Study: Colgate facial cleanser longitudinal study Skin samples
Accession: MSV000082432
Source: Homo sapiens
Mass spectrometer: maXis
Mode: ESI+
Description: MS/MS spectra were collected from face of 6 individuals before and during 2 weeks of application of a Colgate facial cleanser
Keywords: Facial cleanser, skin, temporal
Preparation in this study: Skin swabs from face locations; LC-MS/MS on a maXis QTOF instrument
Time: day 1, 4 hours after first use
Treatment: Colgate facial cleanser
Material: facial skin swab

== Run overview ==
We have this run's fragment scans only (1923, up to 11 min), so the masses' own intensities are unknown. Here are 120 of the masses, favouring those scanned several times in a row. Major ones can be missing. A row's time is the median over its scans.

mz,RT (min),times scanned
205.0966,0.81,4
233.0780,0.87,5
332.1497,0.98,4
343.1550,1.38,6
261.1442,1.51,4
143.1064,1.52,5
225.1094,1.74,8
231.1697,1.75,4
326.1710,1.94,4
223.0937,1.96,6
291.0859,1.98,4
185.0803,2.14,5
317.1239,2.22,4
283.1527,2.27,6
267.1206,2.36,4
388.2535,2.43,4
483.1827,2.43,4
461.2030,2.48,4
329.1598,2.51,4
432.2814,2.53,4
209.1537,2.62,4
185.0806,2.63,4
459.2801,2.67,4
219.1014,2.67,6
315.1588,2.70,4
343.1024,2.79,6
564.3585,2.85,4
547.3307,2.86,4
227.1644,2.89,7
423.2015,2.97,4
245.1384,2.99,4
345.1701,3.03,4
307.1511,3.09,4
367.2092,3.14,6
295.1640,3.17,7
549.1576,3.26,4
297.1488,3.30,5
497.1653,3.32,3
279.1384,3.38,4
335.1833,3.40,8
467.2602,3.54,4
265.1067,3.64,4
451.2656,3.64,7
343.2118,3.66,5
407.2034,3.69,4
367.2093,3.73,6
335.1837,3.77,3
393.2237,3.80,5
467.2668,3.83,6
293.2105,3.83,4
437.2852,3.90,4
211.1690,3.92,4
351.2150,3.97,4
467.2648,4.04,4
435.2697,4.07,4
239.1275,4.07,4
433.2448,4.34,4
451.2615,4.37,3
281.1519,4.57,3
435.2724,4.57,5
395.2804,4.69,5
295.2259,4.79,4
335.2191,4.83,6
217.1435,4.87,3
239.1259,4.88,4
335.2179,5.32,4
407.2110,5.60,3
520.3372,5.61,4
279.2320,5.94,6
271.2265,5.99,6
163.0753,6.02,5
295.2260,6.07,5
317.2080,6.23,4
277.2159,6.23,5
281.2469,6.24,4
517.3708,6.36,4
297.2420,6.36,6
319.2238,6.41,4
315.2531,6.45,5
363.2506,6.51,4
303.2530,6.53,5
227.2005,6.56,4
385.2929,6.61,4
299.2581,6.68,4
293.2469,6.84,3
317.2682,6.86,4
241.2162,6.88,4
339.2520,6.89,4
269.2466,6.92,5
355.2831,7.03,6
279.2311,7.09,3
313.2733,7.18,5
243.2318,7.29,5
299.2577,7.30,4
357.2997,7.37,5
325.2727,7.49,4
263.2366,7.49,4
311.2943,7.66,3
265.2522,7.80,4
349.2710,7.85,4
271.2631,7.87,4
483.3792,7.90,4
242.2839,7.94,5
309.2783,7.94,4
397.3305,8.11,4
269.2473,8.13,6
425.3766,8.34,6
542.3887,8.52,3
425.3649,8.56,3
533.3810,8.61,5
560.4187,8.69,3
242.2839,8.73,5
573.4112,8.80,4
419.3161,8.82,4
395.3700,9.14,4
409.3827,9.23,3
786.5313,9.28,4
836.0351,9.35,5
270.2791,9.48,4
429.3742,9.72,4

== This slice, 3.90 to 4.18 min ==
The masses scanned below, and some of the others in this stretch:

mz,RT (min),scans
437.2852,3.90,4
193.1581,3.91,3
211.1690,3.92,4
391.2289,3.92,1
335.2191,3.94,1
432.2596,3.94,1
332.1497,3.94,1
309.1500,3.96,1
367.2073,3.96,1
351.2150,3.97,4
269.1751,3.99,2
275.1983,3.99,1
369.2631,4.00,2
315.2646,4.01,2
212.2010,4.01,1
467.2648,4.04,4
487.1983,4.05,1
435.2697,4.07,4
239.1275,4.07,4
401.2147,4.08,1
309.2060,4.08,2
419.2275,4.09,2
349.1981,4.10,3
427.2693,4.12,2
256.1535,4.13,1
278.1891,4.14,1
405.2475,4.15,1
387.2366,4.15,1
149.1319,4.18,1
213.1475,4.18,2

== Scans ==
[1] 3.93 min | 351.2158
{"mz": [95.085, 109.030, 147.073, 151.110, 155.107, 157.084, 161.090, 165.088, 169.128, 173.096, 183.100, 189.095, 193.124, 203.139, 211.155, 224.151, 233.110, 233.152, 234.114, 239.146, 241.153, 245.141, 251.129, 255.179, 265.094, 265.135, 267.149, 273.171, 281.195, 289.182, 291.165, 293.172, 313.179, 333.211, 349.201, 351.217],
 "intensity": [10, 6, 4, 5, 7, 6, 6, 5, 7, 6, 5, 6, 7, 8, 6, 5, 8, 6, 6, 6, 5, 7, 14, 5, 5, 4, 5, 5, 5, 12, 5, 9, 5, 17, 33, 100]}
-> Ion formula C20H31O5+; adduct and structure open.

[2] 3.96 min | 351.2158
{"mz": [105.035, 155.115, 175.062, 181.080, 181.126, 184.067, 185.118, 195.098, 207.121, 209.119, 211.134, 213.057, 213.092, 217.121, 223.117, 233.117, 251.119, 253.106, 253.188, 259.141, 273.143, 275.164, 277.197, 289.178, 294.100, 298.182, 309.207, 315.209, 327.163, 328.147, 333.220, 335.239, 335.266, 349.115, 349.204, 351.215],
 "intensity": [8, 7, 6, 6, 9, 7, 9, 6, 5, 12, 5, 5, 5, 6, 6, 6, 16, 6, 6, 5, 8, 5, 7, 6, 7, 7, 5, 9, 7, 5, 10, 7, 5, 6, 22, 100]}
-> Tentative composition C20H31O5+.

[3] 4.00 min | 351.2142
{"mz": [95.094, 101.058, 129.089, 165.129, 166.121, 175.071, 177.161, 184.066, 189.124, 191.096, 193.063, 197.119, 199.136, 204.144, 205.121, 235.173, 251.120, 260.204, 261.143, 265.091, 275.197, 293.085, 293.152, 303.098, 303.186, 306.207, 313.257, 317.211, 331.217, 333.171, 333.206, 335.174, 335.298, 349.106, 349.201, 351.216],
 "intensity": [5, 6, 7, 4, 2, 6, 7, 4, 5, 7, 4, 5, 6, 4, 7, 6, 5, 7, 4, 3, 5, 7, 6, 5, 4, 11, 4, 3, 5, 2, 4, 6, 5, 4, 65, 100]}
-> Tentative composition C20H31O5+. A better scan would help confirm this.

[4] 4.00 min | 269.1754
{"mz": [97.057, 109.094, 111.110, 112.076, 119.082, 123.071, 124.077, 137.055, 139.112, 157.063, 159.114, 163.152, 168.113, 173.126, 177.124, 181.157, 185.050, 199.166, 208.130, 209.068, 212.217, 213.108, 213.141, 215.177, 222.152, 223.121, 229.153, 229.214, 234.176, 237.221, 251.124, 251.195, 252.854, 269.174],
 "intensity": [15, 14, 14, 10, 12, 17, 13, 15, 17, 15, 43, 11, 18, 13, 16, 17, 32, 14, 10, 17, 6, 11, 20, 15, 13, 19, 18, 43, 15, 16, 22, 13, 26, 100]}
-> Ion formula C15H25O4+; adduct and structure open. A better scan would help confirm this. Much of the strong signal is not assigned to this ion.

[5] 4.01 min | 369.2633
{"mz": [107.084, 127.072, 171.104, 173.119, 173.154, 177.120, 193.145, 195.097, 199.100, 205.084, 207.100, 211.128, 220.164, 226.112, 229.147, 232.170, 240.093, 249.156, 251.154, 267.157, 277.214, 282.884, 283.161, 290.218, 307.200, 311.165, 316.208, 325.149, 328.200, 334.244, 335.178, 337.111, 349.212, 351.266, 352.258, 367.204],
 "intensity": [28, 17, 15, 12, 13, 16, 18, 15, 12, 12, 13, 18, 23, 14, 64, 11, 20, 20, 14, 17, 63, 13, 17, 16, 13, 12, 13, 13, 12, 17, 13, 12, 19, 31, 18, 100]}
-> Tentative composition C21H37O5+. A better scan would help confirm this. Much of the strong signal is not assigned to this ion.

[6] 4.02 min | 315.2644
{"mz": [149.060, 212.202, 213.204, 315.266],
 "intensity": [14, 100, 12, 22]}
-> [M+H]+ of C17H34N2O3; best candidate, uncertain: carboxymethyl-[3-(decanoylamino)propyl]-dimethylazanium, CCCCCCCCCC(=O)NCCC[N+](C)(C)CC(=O)O. A better scan would help confirm this.
Ranked candidates for C17H35N2O3 [M+H]+: carboxymethyl-[3-(decanoylamino)propyl]-dimethylazanium, CCCCCCCCCC(=O)NCCC[N+](C)(C)CC(=O)O (68%) | none of these (32%)
Fragment ions: m/z 149.060 C9H9O2+ | m/z 212.202 C13H26NO+ loss of C4H9NO2 | m/z 315.266 C17H35N2O3+ (precursor)

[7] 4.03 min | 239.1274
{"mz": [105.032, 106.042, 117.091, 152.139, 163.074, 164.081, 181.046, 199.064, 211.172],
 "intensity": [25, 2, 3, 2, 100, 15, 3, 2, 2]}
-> Ion formula C13H19O4+; adduct and structure open. A better scan would help confirm this.

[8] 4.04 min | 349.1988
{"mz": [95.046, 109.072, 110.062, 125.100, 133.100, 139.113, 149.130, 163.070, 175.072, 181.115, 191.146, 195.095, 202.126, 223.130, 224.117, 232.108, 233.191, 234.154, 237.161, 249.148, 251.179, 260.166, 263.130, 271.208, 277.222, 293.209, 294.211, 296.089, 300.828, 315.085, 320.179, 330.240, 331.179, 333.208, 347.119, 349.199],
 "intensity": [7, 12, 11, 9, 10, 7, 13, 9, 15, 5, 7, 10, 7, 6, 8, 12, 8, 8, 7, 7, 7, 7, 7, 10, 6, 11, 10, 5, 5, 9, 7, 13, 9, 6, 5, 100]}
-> Tentative composition C20H29O5+. A better scan would help confirm this.

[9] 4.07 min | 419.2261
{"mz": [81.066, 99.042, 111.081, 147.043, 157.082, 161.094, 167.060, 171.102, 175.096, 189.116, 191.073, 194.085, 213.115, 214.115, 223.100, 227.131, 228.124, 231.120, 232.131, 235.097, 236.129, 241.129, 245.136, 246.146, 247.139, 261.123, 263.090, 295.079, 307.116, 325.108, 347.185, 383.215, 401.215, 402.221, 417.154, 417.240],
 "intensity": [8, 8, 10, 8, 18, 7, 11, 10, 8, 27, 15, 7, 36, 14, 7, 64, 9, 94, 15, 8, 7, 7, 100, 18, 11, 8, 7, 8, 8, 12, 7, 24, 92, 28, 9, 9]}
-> Tentative composition C20H35O9+. A better scan would help confirm this. Much of the strong signal is not assigned to this ion.

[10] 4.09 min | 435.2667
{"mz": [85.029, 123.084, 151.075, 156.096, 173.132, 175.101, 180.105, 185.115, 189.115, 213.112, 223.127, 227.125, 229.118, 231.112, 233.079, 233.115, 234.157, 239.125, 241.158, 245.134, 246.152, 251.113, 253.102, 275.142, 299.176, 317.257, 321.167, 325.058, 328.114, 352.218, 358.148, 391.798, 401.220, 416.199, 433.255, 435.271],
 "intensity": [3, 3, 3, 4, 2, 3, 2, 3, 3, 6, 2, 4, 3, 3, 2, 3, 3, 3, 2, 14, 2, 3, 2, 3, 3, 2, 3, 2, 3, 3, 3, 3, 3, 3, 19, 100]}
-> Fragments with one fitting formula: 173.132 C13H17+, 85.029 C4H5O2+.

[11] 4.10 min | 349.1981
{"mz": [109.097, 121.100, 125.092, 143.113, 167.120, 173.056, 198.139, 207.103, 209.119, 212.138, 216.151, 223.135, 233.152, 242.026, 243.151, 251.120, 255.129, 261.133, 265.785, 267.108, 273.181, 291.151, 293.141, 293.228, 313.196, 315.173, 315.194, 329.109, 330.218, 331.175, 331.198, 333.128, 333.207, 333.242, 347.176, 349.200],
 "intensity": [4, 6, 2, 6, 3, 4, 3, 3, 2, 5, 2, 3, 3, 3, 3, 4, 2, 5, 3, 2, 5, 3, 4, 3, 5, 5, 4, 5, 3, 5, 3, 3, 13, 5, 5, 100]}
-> Tentative composition C20H29O5+. A better scan would help confirm this.

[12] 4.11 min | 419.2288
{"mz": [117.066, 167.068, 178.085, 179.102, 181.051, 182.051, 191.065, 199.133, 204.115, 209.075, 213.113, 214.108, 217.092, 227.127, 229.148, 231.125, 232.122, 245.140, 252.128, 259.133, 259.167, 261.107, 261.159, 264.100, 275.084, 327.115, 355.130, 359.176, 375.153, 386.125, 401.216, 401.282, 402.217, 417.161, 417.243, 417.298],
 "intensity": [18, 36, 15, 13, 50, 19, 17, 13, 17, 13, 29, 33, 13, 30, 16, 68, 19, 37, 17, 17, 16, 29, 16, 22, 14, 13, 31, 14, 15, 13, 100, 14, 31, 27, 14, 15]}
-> Tentative composition C20H35O9+. A better scan would help confirm this. Much of the strong signal is not assigned to this ion.

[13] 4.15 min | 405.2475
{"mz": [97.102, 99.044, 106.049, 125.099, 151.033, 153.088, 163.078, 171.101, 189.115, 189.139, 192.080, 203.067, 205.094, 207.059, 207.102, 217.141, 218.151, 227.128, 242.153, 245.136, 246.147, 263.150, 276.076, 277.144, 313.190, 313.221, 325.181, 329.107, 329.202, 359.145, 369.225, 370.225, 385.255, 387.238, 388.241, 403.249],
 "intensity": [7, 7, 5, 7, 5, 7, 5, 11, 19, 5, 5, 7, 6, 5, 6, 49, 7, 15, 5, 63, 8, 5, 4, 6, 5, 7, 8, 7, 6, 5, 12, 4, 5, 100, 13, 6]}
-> Tentative composition C20H37O8+.
Fragment ions: m/z 97.102 C7H13+ | m/z 99.044 C5H7O2+ | m/z 171.101 C9H15O3+ | m/z 207.102 C12H15O3+ | m/z 227.128 C12H19O4+ loss of C8H18O4 | m/z 245.136 C12H21O5+ loss of C8H16O3 | m/z 263.150 C12H23O6+ loss of C8H14O2 | m/z 369.225 C20H33O6+ loss of 2 H2O | m/z 387.238 C20H35O7+ loss of H2O

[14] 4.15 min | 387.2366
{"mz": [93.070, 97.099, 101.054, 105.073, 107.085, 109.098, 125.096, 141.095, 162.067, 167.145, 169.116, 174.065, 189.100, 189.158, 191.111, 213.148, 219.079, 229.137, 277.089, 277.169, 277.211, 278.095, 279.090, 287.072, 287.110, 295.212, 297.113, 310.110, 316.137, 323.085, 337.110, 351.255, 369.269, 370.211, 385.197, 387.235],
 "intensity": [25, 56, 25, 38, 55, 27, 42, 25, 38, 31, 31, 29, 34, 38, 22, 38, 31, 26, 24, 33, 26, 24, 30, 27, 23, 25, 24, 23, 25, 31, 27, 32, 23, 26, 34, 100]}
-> Ion formula C20H35O7+; adduct and structure open. Another ion of the same compound would help confirm this. Much of the strong signal is not assigned to this ion.

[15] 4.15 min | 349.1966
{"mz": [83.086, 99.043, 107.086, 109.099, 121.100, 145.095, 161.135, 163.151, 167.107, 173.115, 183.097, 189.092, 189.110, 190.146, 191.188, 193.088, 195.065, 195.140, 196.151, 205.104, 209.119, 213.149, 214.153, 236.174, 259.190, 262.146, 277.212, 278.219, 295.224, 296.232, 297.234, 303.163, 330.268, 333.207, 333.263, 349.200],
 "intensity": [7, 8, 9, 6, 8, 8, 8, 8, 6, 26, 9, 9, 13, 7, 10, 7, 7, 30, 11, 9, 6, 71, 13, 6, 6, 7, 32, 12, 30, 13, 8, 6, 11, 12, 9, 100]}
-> Tentative composition C18H30NaO5+. A better scan would help confirm this.

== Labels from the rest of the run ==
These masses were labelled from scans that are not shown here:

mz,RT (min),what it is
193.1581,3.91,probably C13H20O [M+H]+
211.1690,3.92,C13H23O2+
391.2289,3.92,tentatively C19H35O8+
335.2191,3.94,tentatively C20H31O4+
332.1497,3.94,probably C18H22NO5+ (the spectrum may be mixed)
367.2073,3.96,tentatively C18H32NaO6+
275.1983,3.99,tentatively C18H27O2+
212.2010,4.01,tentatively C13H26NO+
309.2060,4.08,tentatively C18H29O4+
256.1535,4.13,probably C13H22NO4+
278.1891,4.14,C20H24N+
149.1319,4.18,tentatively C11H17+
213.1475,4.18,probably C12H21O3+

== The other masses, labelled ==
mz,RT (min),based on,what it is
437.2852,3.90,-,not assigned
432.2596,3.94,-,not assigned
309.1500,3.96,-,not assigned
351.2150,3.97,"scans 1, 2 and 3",probably C20H31O5+
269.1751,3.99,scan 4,probably C15H25O4+ (the spectrum may be mixed)
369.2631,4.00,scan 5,tentatively C21H37O5+ (the spectrum may be mixed)
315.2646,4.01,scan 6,"tentatively carboxymethyl-[3-(decanoylamino)propyl]-dimethylazanium, C17H34N2O3 [M+H]+, usually a lab contaminant"
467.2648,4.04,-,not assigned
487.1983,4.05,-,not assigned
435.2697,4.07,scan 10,not assigned
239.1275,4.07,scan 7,probably C13H19O4+
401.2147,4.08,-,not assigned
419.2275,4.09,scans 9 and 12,tentatively C20H35O9+ (the spectrum may be mixed)
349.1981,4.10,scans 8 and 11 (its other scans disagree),tentatively C20H29O5+
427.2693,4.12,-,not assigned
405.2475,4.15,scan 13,tentatively C20H37O8+
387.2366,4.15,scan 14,probably C20H35O7+ (the spectrum may be mixed)